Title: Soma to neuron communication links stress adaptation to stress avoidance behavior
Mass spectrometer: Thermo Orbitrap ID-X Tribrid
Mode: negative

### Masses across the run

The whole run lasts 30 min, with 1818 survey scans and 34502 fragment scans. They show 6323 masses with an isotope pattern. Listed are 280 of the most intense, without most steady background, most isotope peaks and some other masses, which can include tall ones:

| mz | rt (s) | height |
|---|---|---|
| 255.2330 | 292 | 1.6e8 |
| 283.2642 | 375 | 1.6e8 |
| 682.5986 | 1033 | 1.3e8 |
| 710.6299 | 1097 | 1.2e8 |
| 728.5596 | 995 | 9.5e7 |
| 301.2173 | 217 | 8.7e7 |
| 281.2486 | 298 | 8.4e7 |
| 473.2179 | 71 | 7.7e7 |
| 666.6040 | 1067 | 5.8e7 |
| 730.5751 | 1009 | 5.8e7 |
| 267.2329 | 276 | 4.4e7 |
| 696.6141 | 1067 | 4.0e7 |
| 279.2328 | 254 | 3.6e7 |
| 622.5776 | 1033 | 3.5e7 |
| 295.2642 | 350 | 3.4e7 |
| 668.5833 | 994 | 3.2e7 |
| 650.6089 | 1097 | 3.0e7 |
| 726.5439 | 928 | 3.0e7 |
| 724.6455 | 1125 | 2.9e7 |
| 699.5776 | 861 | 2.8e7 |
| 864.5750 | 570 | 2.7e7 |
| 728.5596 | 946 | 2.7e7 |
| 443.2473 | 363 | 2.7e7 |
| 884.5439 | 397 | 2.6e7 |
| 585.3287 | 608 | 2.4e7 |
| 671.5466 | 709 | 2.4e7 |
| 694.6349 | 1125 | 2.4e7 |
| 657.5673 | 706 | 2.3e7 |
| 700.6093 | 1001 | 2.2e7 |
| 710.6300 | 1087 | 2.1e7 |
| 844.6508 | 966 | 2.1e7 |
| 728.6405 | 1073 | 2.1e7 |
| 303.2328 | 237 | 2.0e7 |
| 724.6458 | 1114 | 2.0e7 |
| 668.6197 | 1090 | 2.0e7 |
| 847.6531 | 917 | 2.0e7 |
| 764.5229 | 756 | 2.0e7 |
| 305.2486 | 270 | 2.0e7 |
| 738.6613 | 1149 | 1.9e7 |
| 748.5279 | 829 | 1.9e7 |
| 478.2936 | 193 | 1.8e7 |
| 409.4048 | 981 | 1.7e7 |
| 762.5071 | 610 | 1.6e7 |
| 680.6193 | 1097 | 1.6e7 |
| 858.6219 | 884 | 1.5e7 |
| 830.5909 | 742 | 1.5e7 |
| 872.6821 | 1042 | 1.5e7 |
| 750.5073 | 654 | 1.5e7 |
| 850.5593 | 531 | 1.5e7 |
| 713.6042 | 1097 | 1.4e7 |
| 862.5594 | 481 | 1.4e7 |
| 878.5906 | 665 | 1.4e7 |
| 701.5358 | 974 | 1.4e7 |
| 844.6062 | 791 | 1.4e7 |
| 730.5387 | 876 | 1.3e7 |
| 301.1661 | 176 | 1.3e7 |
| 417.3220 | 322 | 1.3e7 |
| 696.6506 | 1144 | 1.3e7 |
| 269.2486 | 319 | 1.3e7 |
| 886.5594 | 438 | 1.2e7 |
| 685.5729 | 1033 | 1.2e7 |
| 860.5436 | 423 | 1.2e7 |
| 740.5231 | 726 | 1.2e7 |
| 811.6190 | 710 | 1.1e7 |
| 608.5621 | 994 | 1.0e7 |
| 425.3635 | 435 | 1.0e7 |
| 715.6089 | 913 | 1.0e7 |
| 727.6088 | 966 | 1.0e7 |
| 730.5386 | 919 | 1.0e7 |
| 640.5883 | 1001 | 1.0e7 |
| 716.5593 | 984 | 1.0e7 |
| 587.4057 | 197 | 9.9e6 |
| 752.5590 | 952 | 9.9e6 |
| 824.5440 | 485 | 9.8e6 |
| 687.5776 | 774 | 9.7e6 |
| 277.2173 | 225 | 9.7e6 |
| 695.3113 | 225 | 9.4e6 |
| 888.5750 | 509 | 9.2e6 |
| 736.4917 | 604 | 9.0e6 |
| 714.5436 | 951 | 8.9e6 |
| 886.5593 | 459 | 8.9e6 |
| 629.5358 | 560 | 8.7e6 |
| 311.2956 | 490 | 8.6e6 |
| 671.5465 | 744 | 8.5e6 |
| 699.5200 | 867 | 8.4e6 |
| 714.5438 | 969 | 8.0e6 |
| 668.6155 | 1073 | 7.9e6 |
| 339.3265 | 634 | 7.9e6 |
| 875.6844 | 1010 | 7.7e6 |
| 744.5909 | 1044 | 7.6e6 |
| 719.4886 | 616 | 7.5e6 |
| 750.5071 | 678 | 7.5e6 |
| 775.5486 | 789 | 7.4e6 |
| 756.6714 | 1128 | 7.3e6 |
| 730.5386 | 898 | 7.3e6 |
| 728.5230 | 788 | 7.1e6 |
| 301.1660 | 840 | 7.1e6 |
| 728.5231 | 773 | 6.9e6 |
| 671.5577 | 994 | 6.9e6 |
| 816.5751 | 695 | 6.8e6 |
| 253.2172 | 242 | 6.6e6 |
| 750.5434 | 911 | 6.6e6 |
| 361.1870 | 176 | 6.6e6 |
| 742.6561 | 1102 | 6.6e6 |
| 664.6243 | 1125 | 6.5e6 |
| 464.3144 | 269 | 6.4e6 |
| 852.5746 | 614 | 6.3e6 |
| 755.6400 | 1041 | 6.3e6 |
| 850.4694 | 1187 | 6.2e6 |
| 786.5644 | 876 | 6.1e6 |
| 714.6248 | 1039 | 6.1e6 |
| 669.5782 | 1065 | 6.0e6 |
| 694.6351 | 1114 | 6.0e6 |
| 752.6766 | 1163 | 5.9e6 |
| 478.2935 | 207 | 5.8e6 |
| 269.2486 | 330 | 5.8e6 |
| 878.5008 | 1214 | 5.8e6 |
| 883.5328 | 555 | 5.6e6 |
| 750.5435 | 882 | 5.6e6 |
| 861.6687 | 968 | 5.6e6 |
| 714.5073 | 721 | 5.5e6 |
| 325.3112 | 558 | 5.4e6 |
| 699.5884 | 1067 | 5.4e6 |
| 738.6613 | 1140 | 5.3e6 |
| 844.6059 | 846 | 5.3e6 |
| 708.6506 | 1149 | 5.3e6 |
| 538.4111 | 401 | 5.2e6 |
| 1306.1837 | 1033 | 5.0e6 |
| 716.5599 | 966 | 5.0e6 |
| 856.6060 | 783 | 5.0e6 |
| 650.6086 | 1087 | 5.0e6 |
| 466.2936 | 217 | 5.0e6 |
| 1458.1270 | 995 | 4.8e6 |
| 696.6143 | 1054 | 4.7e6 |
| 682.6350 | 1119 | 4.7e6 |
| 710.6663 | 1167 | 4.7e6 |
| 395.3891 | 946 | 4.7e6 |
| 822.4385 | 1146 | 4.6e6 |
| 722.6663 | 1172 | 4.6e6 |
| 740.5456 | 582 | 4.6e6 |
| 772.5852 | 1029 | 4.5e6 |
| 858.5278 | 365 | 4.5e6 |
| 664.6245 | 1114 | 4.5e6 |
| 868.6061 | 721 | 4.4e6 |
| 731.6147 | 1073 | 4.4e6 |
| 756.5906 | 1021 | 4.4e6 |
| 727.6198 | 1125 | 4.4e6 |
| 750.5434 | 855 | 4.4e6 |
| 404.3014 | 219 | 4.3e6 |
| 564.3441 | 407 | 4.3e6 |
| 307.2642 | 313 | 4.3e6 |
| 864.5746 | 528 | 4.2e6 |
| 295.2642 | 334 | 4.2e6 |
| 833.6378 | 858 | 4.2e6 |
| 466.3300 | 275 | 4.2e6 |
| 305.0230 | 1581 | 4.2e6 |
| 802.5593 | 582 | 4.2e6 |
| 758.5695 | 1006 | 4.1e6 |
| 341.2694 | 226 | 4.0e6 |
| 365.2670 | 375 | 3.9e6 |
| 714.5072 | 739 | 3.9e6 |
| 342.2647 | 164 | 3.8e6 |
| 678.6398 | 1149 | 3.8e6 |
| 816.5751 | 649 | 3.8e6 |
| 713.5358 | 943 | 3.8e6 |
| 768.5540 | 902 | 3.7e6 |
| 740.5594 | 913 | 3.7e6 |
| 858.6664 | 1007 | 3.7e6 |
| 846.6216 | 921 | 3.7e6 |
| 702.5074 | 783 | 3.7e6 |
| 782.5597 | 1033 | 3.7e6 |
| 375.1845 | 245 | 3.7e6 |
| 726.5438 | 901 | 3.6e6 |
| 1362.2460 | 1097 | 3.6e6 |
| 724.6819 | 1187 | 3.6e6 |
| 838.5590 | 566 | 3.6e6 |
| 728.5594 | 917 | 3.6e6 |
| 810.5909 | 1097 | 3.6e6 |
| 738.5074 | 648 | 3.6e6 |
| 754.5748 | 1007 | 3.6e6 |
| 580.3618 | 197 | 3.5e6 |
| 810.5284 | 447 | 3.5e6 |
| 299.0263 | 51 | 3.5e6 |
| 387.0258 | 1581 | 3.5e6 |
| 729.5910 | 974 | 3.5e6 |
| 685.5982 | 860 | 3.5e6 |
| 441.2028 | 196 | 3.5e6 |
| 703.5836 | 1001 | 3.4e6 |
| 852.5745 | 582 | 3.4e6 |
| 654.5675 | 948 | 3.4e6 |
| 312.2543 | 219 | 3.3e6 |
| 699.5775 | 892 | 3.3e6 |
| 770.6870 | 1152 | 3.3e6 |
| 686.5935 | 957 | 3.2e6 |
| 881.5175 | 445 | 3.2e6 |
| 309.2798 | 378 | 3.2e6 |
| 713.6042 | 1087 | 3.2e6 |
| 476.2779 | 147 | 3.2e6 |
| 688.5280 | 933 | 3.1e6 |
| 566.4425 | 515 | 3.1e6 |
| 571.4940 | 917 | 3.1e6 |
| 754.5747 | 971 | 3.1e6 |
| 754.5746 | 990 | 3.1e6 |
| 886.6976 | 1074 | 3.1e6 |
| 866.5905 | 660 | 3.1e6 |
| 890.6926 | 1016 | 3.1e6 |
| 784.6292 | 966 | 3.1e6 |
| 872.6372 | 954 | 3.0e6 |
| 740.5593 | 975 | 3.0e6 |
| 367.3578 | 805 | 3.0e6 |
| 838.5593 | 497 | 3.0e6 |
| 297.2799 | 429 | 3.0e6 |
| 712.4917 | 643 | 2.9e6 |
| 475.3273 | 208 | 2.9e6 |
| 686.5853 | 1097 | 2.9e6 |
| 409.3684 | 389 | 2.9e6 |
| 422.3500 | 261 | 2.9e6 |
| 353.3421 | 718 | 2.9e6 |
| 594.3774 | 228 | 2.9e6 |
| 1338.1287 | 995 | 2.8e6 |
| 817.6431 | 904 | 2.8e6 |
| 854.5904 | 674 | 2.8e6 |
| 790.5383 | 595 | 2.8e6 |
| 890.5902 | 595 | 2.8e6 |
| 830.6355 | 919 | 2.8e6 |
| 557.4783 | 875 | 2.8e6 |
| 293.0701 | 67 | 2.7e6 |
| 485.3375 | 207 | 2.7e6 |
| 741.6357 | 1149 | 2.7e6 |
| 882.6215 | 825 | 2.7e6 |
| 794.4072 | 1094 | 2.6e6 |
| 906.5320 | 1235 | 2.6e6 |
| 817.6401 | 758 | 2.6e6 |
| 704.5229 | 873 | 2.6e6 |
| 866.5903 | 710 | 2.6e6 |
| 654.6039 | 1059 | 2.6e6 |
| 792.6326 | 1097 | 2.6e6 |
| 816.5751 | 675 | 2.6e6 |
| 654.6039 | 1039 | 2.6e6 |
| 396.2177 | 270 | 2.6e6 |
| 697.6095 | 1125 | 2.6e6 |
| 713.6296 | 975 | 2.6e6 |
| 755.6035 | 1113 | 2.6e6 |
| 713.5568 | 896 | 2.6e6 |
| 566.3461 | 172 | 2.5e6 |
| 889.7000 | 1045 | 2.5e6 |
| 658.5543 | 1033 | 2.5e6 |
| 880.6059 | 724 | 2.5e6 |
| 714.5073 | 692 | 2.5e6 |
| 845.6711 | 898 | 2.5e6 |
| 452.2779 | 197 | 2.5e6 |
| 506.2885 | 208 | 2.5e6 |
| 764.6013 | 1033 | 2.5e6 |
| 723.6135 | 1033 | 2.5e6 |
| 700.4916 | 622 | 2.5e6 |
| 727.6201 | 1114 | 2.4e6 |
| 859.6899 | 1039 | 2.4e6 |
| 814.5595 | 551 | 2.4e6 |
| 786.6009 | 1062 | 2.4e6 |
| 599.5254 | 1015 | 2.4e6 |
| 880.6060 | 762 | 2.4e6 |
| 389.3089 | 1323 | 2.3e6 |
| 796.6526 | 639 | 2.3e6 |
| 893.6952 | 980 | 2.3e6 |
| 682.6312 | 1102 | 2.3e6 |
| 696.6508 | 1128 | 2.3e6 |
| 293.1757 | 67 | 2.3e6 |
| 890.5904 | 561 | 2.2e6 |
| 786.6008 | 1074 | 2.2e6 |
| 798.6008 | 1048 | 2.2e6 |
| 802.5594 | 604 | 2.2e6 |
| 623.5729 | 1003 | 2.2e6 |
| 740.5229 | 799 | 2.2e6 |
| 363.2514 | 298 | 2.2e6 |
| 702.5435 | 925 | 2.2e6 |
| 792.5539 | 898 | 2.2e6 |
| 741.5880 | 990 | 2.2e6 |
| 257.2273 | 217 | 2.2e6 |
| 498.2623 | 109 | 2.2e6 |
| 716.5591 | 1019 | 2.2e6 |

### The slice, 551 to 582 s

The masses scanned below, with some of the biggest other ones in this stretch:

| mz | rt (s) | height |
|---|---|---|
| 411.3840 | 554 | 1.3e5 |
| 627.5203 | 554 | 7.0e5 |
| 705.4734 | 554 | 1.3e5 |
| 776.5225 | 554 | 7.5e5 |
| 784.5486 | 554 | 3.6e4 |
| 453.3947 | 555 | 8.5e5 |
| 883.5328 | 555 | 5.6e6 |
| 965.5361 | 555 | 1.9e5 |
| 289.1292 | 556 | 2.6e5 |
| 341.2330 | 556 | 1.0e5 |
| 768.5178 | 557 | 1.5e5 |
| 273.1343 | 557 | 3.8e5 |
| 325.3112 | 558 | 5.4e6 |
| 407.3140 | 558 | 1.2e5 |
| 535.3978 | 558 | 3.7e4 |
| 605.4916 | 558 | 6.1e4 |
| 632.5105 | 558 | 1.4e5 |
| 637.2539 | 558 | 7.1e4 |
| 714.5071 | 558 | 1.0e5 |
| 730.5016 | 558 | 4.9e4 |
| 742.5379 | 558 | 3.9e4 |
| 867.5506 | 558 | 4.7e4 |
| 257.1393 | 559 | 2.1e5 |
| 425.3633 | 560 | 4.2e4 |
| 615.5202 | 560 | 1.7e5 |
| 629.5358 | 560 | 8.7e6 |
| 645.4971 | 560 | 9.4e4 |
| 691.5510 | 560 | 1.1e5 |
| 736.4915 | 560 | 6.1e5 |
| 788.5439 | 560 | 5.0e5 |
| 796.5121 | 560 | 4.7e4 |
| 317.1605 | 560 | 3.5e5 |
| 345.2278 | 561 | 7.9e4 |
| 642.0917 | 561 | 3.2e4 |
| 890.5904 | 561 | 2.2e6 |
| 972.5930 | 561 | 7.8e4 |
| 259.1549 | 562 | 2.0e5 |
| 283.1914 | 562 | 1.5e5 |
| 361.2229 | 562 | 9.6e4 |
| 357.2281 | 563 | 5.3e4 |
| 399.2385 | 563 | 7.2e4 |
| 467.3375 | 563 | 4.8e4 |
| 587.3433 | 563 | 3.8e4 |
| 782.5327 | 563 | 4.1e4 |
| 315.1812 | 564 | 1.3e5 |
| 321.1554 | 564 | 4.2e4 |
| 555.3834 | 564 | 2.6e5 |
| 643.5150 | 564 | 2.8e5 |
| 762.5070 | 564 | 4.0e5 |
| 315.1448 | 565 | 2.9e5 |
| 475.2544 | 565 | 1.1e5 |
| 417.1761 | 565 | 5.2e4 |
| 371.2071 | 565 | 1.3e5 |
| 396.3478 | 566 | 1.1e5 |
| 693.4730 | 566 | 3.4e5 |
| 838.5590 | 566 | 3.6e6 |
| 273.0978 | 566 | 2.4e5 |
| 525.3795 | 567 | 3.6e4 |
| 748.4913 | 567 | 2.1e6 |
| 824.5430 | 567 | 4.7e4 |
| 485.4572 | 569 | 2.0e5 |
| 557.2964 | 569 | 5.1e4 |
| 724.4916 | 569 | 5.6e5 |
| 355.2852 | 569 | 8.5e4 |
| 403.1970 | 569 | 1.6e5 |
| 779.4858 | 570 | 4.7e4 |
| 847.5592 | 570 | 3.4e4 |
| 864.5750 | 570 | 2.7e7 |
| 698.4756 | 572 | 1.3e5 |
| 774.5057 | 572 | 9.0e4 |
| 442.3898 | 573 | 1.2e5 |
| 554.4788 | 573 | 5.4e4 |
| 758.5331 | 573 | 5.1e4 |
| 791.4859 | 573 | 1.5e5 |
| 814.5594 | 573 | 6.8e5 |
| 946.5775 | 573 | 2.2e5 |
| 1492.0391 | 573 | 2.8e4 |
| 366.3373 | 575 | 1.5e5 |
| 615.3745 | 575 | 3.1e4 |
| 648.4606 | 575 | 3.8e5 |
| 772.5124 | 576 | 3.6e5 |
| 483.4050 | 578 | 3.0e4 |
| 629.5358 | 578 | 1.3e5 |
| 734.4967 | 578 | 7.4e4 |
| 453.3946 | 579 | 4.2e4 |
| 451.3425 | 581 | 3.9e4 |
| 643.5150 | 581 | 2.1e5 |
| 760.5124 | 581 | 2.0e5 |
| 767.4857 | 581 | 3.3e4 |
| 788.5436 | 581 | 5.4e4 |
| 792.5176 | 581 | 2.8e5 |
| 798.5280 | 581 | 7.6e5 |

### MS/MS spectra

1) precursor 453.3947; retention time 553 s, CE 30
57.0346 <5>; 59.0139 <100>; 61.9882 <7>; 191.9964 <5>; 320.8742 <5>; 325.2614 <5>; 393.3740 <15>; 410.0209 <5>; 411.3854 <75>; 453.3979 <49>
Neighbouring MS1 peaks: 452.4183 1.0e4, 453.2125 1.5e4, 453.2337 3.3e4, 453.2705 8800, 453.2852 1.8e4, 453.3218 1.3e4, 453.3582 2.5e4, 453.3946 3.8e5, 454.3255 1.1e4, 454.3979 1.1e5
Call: Ion formula C28H53O4-; adduct and structure open.
Assigned peaks:
- m/z 57.0346 C3H5O-
- m/z 59.0139 C2H3O2-
- m/z 393.3740 C26H49O2-
- m/z 411.3854 C26H51O3-
- m/z 453.3979 C28H53O4- (precursor)

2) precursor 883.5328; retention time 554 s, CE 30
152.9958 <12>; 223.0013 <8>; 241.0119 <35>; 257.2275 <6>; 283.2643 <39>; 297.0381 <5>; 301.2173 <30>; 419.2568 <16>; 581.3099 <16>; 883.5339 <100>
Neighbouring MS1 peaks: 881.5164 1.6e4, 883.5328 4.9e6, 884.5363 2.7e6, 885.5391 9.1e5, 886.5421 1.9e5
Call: PI 18:0_20:5, C47H81O13P, [M-H]-; phosphatidylinositol by its class-specific fragments. Chain lengths come from the fragments; sn-positions and double-bond positions are open.
Assigned peaks:
- m/z 152.9958 C3H6O5P-
- m/z 223.0013 C6H8O7P-
- m/z 241.0119 C6H10O8P-
- m/z 257.2275 C19H29-
- m/z 283.2643 C18H35O2-
- m/z 297.0381 C9H14O9P-
- m/z 301.2173 C20H29O2-
- m/z 419.2568 C21H40O6P-
- m/z 581.3099 C27H50O11P-
- m/z 883.5339 C47H80O13P- (precursor)

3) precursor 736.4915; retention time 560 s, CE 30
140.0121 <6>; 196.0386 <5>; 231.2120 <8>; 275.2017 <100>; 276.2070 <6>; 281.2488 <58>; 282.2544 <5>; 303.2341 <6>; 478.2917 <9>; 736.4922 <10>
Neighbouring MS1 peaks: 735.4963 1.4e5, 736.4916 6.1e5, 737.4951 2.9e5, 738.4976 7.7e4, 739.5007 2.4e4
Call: phosphatidylethanolamine; PE 18:1_18:4; C41H72NO8P; [M-H]-. Chain lengths come from the fragments; sn-positions and double-bond positions are open.
Assigned peaks:
- m/z 140.0121 C2H7NO4P-
- m/z 196.0386 C5H11NO5P-
- m/z 231.2120 C17H27-
- m/z 275.2017 C18H27O2-
- m/z 281.2488 C18H33O2-
- m/z 736.4922 C41H71NO8P- (precursor)

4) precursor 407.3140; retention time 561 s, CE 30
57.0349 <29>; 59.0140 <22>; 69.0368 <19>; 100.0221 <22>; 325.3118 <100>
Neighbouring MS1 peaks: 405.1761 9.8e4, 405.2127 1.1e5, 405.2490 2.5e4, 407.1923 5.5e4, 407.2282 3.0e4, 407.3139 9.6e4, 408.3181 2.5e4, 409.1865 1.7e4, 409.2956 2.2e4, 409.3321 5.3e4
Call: No confident formula. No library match.

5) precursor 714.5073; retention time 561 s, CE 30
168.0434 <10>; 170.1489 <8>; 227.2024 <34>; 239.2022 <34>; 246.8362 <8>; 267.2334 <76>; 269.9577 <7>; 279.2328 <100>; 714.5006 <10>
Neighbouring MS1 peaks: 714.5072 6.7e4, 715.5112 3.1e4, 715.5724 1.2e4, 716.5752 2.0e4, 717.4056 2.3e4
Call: Ion formula C39H73NO8P-; adduct and structure open.
Assigned peaks:
- m/z 168.0434 C4H11NO4P-
- m/z 227.2024 C14H27O2-
- m/z 239.2022 C15H27O2-
- m/z 267.2334 C17H31O2-
- m/z 279.2328 C18H31O2-
- m/z 714.5006 C39H73NO8P- (precursor)

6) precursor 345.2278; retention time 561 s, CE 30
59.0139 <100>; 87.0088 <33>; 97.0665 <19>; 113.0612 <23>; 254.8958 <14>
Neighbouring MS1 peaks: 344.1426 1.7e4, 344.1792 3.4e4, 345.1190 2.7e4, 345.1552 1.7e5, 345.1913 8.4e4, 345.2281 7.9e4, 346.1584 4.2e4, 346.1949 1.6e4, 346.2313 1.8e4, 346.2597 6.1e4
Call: Ion formula C18H33O6-; adduct and structure open.
Assigned peaks:
- m/z 59.0139 C2H3O2-
- m/z 87.0088 C3H3O3-
- m/z 97.0665 C6H9O-
- m/z 113.0612 C6H9O2-

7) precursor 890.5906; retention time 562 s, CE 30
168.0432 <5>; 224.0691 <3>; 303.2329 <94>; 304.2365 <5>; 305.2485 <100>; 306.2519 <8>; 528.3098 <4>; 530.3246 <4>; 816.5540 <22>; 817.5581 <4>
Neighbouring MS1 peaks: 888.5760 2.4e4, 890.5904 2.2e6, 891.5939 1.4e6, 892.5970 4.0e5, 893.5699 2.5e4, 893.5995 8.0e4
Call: Level 3: PC 20:3_20:4 | C48H82NO8P | [M+CH3COO]-. Double-bond positions are not determined.
Assigned peaks:
- m/z 168.0432 C4H11NO4P-
- m/z 303.2329 C20H31O2-
- m/z 305.2485 C20H33O2-
- m/z 528.3098 C27H47NO7P-
- m/z 816.5540 C47H79NO8P-

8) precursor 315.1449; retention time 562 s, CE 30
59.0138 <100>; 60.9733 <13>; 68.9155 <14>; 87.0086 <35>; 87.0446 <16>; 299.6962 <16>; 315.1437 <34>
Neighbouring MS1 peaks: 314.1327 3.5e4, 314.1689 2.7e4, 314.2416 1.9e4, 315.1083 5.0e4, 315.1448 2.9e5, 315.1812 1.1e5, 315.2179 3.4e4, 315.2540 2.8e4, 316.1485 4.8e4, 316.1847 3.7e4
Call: Ion formula C15H23O7-; adduct and structure open.
Assigned peaks:
- m/z 59.0138 C2H3O2-
- m/z 87.0086 C3H3O3-
- m/z 87.0446 C4H7O2-
- m/z 315.1437 C15H23O7- (precursor)

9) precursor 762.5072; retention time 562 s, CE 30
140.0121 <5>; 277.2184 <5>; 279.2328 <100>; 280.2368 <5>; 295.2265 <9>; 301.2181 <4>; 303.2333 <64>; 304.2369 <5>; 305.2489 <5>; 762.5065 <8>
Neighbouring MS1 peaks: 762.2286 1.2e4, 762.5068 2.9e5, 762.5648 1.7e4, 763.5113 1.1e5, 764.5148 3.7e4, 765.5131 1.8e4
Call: phosphatidylethanolamine; PE 18:2_20:4; C43H74NO8P; [M-H]-. Chain lengths come from the fragments; sn-positions and double-bond positions are open.
Assigned peaks:
- m/z 140.0121 C2H7NO4P-
- m/z 279.2328 C18H31O2-
- m/z 301.2181 C20H29O2-
- m/z 303.2333 C20H31O2-
- m/z 305.2489 C20H33O2-
- m/z 762.5065 C43H73NO8P- (precursor)

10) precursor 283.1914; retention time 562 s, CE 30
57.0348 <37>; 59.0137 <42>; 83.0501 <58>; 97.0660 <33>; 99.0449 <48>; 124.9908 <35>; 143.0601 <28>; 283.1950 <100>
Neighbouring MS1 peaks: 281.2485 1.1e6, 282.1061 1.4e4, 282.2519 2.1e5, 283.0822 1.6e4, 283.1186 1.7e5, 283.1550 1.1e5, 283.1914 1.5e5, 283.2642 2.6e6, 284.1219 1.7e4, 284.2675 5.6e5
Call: Ion formula C16H27O4-; adduct and structure open.
Assigned peaks:
- m/z 57.0348 C3H5O-
- m/z 59.0137 C2H3O2-
- m/z 83.0501 C5H7O-
- m/z 97.0660 C6H9O-
- m/z 99.0449 C5H7O2-

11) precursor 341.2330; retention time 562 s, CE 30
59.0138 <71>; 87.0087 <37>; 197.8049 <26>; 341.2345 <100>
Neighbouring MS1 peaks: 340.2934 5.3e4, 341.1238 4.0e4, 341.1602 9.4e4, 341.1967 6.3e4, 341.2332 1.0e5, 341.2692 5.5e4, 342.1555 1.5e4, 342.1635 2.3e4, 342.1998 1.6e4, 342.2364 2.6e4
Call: Ion formula C19H33O5-; adduct and structure open.
Assigned peaks:
- m/z 59.0138 C2H3O2-
- m/z 87.0087 C3H3O3-
- m/z 341.2345 C19H33O5- (precursor)

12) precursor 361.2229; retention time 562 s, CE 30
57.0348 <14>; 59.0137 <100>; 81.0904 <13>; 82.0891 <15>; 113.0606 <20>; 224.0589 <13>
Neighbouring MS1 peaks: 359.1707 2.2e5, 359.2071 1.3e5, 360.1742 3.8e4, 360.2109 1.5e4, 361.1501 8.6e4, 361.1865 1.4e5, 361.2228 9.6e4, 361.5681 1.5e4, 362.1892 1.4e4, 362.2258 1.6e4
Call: Ion formula C18H33O7-; adduct and structure open.
Assigned peaks:
- m/z 57.0348 C3H5O-
- m/z 59.0137 C2H3O2-
- m/z 113.0606 C6H9O2-

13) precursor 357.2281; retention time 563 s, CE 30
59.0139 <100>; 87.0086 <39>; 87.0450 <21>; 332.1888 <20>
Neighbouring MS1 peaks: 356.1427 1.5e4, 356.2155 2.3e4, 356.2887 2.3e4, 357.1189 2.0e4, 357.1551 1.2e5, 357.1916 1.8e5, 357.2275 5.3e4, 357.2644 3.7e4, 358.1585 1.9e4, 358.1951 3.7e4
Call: Ion formula C19H33O6-; adduct and structure open.
Assigned peaks:
- m/z 59.0139 C2H3O2-
- m/z 87.0086 C3H3O3-
- m/z 87.0450 C4H7O2-

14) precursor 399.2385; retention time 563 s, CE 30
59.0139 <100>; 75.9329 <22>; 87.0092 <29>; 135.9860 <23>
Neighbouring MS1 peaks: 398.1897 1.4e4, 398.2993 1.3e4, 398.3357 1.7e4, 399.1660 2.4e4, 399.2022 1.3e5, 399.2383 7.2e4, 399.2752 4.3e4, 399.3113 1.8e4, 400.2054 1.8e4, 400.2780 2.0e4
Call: Ion formula C21H35O7-; adduct and structure open.
Assigned peaks:
- m/z 59.0139 C2H3O2-
- m/z 87.0092 C3H3O3-

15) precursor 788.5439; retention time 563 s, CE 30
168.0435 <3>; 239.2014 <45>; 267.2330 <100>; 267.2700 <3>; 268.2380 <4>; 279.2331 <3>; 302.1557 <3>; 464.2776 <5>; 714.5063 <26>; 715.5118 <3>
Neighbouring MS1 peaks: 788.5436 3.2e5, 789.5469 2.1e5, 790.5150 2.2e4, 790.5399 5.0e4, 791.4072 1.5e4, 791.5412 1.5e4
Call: PC 15:1_17:1, C40H76NO8P, [M+CH3COO]-; phosphatidylcholine by its class-specific fragments.
Assigned peaks:
- m/z 239.2014 C15H27O2-
- m/z 267.2330 C17H31O2-
- m/z 464.2776 C22H43NO7P-
- m/z 714.5063 C39H73NO8P-

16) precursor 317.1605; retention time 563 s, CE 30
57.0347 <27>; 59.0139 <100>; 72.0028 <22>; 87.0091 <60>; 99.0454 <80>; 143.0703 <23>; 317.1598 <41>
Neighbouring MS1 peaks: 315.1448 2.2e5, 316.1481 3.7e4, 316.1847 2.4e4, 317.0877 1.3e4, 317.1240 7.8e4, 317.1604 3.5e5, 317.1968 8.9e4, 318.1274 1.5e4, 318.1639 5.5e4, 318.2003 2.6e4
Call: Ion formula C15H25O7-; adduct and structure open.
Assigned peaks:
- m/z 57.0347 C3H5O-
- m/z 59.0139 C2H3O2-
- m/z 87.0091 C3H3O3-
- m/z 99.0454 C5H7O2-
- m/z 317.1598 C15H25O7- (precursor)

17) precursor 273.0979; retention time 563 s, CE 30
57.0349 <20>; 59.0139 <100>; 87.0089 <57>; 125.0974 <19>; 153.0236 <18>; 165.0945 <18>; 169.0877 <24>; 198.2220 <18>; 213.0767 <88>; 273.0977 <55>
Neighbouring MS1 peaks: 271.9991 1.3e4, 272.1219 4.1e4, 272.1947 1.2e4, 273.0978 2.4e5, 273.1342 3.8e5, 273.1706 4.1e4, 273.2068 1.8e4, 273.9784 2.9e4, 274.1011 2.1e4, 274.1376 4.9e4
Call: Ion formula C12H17O7-; adduct and structure open.
Assigned peaks:
- m/z 57.0349 C3H5O-
- m/z 59.0139 C2H3O2-
- m/z 87.0089 C3H3O3-
- m/z 125.0974 C8H13O-
- m/z 169.0877 C9H13O3-
- m/z 213.0767 C10H13O5-
- m/z 273.0977 C12H17O7- (precursor)

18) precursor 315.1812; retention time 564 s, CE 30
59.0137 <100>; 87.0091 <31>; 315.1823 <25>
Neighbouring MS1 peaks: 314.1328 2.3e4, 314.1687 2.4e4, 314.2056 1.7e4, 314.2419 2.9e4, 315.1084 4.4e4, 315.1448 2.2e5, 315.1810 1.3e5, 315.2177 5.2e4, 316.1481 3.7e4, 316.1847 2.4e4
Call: Ion formula C16H27O6-; adduct and structure open.
Assigned peaks:
- m/z 59.0137 C2H3O2-
- m/z 87.0091 C3H3O3-
- m/z 315.1823 C16H27O6- (precursor)

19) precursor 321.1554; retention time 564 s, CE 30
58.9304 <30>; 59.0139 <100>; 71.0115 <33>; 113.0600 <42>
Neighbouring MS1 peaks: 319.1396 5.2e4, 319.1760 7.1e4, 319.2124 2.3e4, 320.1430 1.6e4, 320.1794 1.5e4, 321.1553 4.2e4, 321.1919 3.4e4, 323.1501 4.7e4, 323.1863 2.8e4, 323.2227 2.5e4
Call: Ion formula C14H25O8-; adduct and structure open.
Assigned peaks:
- m/z 59.0139 C2H3O2-
- m/z 113.0600 C6H9O2-

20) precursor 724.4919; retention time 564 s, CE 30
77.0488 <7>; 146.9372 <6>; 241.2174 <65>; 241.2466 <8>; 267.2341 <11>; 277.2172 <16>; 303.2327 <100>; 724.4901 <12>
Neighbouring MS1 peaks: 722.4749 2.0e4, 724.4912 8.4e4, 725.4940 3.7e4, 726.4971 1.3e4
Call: C40H71NO8P-; most likely C40H72NO8P as [M-H]-. No structure assigned.
Assigned peaks:
- m/z 241.2174 C15H29O2-
- m/z 277.2172 C18H29O2-
- m/z 303.2327 C20H31O2-
- m/z 724.4901 C40H71NO8P- (precursor)

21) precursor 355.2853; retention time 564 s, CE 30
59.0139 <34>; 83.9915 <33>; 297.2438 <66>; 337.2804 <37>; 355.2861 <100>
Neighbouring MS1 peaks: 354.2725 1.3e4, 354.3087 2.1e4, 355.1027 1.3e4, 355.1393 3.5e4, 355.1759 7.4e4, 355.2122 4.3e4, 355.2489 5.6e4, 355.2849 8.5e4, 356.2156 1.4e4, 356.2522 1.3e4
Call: Ion formula C21H39O4-; adduct and structure open.
Assigned peaks:
- m/z 59.0139 C2H3O2-
- m/z 297.2438 C18H33O3-
- m/z 355.2861 C21H39O4- (precursor)

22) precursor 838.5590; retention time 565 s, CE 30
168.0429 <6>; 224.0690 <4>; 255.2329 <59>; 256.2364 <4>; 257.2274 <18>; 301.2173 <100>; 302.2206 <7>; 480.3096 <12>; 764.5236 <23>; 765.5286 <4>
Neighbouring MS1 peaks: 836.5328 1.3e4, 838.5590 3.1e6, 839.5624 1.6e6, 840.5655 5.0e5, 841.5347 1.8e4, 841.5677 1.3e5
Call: Fragments are those of a phosphatidylcholine. Mass fits PC 16:0_20:5, C44H78NO8P, as [M+CH3COO]-.
Assigned peaks:
- m/z 168.0429 C4H11NO4P-
- m/z 224.0690 C7H15NO5P-
- m/z 255.2329 C16H31O2-
- m/z 257.2274 C19H29-
- m/z 301.2173 C20H29O2-
- m/z 480.3096 C23H47NO7P-
- m/z 764.5236 C43H75NO8P-

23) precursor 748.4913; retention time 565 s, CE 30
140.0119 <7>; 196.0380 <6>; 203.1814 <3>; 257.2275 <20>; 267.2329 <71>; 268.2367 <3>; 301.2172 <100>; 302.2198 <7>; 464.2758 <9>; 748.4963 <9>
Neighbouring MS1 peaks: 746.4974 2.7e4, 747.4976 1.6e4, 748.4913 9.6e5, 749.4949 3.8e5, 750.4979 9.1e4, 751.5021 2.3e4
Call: phosphatidylethanolamine; PE 17:1_20:5; C42H72NO8P; [M-H]-.
Assigned peaks:
- m/z 140.0119 C2H7NO4P-
- m/z 196.0380 C5H11NO5P-
- m/z 257.2275 C19H29-
- m/z 267.2329 C17H31O2-
- m/z 301.2172 C20H29O2-
- m/z 748.4963 C42H71NO8P- (precursor)

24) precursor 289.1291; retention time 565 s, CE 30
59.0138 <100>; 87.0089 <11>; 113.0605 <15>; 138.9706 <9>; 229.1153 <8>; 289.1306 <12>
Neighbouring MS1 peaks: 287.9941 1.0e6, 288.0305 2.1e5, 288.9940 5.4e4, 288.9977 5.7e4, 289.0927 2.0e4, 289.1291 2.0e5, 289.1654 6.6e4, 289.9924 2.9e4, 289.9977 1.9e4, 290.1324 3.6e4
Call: Ion formula C13H21O7-; adduct and structure open.
Assigned peaks:
- m/z 59.0138 C2H3O2-
- m/z 87.0089 C3H3O3-
- m/z 113.0605 C6H9O2-
- m/z 289.1306 C13H21O7- (precursor)

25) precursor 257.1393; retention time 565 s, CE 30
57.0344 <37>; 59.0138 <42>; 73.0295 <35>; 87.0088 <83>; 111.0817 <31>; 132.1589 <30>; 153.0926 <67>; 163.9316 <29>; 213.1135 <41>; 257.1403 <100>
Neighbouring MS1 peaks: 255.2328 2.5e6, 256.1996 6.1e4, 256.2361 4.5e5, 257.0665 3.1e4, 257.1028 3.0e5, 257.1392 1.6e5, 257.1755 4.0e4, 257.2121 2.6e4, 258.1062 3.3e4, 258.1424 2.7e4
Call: Ion formula C13H21O5-; adduct and structure open.
Assigned peaks:
- m/z 57.0344 C3H5O-
- m/z 59.0138 C2H3O2-
- m/z 73.0295 C3H5O2-
- m/z 87.0088 C3H3O3-
- m/z 111.0817 C7H11O-
- m/z 153.0926 C9H13O2-
- m/z 213.1135 C11H17O4-
- m/z 257.1403 C13H21O5- (precursor)

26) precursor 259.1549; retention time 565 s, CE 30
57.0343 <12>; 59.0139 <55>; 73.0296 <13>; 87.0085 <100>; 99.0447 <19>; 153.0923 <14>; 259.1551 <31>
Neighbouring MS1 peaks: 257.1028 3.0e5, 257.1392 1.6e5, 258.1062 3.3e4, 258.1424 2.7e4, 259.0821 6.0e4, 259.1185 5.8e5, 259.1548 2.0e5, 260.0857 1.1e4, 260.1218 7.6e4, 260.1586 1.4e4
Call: Ion formula C13H23O5-; adduct and structure open.
Assigned peaks:
- m/z 57.0343 C3H5O-
- m/z 59.0139 C2H3O2-
- m/z 73.0296 C3H5O2-
- m/z 87.0085 C3H3O3-
- m/z 99.0447 C5H7O2-
- m/z 153.0923 C9H13O2-
- m/z 259.1551 C13H23O5- (precursor)

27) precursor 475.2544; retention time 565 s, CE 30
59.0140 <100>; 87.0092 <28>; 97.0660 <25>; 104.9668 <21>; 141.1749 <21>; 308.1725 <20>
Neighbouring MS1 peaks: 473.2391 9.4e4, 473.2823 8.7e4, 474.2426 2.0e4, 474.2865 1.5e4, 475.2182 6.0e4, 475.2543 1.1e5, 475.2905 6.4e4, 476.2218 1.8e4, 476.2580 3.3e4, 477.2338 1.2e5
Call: Ion formula C23H39O10-; adduct and structure open.
Assigned peaks:
- m/z 59.0140 C2H3O2-
- m/z 87.0092 C3H3O3-
- m/z 97.0660 C6H9O-

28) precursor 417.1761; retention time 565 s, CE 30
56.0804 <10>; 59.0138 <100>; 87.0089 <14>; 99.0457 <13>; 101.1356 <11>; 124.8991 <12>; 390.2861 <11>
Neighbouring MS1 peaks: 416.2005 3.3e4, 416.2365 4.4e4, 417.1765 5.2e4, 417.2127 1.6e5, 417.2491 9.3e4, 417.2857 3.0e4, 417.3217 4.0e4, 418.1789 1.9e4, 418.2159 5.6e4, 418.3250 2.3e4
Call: Ion formula C19H29O10-; adduct and structure open.
Assigned peaks:
- m/z 59.0138 C2H3O2-
- m/z 87.0089 C3H3O3-
- m/z 99.0457 C5H7O2-

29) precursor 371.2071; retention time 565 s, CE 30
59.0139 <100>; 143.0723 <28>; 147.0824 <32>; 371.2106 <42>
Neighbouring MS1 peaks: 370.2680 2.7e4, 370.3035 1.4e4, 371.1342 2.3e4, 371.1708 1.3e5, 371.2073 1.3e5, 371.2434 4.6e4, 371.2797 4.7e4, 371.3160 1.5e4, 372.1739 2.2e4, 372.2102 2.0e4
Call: Ion formula C19H31O7-; adduct and structure open.
Assigned peaks:
- m/z 59.0139 C2H3O2-
- m/z 143.0723 C7H11O3-
- m/z 147.0824 C10H11O-
- m/z 371.2106 C19H31O7- (precursor)

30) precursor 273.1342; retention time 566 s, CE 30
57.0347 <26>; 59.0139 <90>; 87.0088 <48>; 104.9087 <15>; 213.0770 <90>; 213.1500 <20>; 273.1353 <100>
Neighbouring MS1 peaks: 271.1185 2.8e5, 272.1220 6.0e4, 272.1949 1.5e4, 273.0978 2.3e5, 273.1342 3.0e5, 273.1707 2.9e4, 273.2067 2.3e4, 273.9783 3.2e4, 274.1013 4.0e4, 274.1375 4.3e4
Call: Ion formula C13H21O6-; adduct and structure open.
Assigned peaks:
- m/z 57.0347 C3H5O-
- m/z 59.0139 C2H3O2-
- m/z 87.0088 C3H3O3-
- m/z 213.0770 C10H13O5-
- m/z 273.1353 C13H21O6- (precursor)

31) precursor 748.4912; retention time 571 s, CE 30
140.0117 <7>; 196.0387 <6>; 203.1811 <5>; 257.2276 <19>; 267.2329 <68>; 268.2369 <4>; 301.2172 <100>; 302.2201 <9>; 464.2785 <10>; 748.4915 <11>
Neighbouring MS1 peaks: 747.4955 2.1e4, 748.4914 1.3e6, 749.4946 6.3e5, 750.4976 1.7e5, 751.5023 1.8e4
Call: phosphatidylethanolamine; PE 17:1_20:5; C42H72NO8P; [M-H]-.
Assigned peaks:
- m/z 140.0117 C2H7NO4P-
- m/z 196.0387 C5H11NO5P-
- m/z 203.1811 C15H23-
- m/z 257.2276 C19H29-
- m/z 267.2329 C17H31O2-
- m/z 301.2172 C20H29O2-
- m/z 464.2785 C22H43NO7P-
- m/z 748.4915 C42H71NO8P- (precursor)

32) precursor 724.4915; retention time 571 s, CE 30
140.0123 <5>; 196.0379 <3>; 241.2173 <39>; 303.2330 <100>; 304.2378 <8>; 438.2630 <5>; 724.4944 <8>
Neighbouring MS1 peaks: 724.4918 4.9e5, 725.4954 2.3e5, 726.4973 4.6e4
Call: phosphatidylethanolamine; PE 15:0_20:4; C40H72NO8P; [M-H]-. Chain lengths come from the fragments; sn-positions and double-bond positions are open.
Assigned peaks:
- m/z 140.0123 C2H7NO4P-
- m/z 241.2173 C15H29O2-
- m/z 303.2330 C20H31O2-
- m/z 438.2630 C20H41NO7P-
- m/z 724.4944 C40H71NO8P- (precursor)

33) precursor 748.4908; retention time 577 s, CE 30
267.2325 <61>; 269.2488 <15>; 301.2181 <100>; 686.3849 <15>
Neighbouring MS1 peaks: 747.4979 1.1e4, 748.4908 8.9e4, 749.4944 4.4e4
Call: Tentative composition C42H71NO8P-.
Assigned peaks:
- m/z 267.2325 C17H31O2-
- m/z 269.2488 C17H33O2-
- m/z 301.2181 C20H29O2-

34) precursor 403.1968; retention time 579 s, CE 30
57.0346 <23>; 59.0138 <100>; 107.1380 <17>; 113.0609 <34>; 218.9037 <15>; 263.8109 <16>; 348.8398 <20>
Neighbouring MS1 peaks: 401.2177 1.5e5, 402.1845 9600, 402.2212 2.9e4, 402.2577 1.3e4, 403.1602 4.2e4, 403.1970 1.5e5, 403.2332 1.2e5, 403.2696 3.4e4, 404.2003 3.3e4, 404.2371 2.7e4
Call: Ion formula C19H31O9-; adduct and structure open.
Assigned peaks:
- m/z 57.0346 C3H5O-
- m/z 59.0138 C2H3O2-
- m/z 113.0609 C6H9O2-

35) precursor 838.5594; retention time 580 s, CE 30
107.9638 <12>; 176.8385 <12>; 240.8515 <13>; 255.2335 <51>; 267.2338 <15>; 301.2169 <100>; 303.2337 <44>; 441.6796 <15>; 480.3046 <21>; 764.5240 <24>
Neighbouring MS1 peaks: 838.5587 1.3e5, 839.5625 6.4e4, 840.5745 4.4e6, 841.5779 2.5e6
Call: Level 3: PC 16:0_20:5 | C44H78NO8P | [M+CH3COO]-.
Assigned peaks:
- m/z 255.2335 C16H31O2-
- m/z 267.2338 C17H31O2-
- m/z 301.2169 C20H29O2-
- m/z 303.2337 C20H31O2-
- m/z 764.5240 C43H75NO8P-

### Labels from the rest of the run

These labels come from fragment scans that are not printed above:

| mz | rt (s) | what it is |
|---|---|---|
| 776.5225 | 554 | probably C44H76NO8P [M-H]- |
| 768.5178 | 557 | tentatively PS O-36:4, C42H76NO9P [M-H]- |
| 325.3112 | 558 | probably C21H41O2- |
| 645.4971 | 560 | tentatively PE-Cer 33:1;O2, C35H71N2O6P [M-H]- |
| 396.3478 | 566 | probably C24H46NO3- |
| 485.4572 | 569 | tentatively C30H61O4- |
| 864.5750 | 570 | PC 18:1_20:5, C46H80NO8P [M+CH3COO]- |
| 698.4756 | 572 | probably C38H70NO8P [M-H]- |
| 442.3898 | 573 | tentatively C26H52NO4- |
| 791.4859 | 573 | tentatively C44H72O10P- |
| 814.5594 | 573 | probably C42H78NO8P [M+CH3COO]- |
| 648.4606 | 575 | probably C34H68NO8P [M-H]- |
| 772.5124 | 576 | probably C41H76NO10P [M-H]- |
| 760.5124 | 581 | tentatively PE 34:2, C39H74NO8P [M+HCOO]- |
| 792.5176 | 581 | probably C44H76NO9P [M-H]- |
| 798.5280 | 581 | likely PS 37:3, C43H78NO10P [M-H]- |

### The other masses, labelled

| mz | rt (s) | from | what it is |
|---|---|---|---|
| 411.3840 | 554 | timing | probably an in-source fragment of the molecule that gives 453.3947 (C28H53O4-) |
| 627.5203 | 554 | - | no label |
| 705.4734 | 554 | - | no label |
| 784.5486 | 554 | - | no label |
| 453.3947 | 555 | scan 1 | C28H53O4- |
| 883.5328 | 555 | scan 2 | PI 18:0_20:5, C47H81O13P [M-H]- |
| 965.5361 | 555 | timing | probably [M-H+CH3COONa]- of the molecule that gives 883.5328 (PI 18:0_20:5) |
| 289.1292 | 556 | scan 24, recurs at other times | C13H21O7- (perhaps background, or a peak's tail) |
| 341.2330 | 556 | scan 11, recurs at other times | C19H33O5- (perhaps background, or a peak's tail) |
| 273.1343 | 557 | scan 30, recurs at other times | C13H21O6- (perhaps background, or a peak's tail) |
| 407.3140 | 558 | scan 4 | no label |
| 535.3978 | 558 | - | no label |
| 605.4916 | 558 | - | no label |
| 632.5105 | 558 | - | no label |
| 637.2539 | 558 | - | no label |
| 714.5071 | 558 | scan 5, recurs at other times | C39H73NO8P- (perhaps background, or a peak's tail) |
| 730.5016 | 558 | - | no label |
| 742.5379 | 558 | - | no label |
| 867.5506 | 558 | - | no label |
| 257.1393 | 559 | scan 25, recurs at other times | C13H21O5- (perhaps background, or a peak's tail) |
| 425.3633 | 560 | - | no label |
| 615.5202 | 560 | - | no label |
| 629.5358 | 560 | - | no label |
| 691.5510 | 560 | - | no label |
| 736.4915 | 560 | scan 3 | PE 18:1_18:4, C41H72NO8P [M-H]- |
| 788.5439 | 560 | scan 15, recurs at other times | PC 15:1_17:1, C40H76NO8P [M+CH3COO]- (perhaps background, or a peak's tail) |
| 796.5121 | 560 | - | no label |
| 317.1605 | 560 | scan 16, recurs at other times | C15H25O7- (perhaps background, or a peak's tail) |
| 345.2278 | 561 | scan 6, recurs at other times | C18H33O6- (perhaps background, or a peak's tail) |
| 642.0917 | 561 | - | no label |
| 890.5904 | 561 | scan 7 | PC 20:3_20:4, C48H82NO8P [M+CH3COO]- |
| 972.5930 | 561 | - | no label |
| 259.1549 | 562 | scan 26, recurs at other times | C13H23O5- (perhaps background, or a peak's tail) |
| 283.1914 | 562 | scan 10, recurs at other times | C16H27O4- (perhaps background, or a peak's tail) |
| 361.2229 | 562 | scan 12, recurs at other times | C18H33O7- (perhaps background, or a peak's tail) |
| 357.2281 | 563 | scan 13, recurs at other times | C19H33O6- (perhaps background, or a peak's tail) |
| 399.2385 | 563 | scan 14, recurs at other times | C21H35O7- (perhaps background, or a peak's tail) |
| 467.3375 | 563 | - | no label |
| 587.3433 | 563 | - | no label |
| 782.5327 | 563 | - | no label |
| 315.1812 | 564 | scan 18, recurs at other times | C16H27O6- (perhaps background, or a peak's tail) |
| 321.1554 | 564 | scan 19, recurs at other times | C14H25O8- (perhaps background, or a peak's tail) |
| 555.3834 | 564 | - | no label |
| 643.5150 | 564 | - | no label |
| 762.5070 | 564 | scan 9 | PE 18:2_20:4, C43H74NO8P [M-H]- |
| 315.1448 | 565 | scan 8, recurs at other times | C15H23O7- (perhaps background, or a peak's tail) |
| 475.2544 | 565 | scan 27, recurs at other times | C23H39O10- (perhaps background, or a peak's tail) |
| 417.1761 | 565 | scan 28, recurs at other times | C19H29O10- (perhaps background, or a peak's tail) |
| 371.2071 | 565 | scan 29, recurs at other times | C19H31O7- (perhaps background, or a peak's tail) |
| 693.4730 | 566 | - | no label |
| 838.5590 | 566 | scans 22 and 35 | PC 16:0_20:5, C44H78NO8P [M+CH3COO]- |
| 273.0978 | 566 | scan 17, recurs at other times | C12H17O7- (perhaps background, or a peak's tail) |
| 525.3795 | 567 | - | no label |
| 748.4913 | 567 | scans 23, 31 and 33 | PE 17:1_20:5, C42H72NO8P [M-H]- |
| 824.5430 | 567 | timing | probably [M+HCOO]- of the molecule that gives 838.5590 (PC 16:0_20:5) |
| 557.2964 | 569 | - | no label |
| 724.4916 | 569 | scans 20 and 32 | PE 15:0_20:4, C40H72NO8P [M-H]- |
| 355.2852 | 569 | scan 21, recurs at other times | C21H39O4- (perhaps background, or a peak's tail) |
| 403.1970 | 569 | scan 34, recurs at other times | C19H31O9- (perhaps background, or a peak's tail) |
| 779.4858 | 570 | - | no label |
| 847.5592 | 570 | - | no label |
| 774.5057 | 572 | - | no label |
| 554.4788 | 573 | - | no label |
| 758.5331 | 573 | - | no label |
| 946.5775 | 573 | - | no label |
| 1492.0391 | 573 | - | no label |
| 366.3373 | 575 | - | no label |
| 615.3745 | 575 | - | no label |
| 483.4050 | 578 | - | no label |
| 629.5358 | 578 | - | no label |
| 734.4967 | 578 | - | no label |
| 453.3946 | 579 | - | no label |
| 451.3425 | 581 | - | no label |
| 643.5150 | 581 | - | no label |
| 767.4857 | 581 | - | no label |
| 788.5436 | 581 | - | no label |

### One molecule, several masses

- At 555 s, 2 masses probably come from one molecule, PI 18:0_20:5 (C47H81O13P): 883.5328 [M-H]- and 965.5361 [M-H+CH3COONa]-.
- At 566 s, 2 masses probably come from one molecule, PC 16:0_20:5 (C44H78NO8P): 838.5590 [M+CH3COO]- and 824.5430 [M+HCOO]-.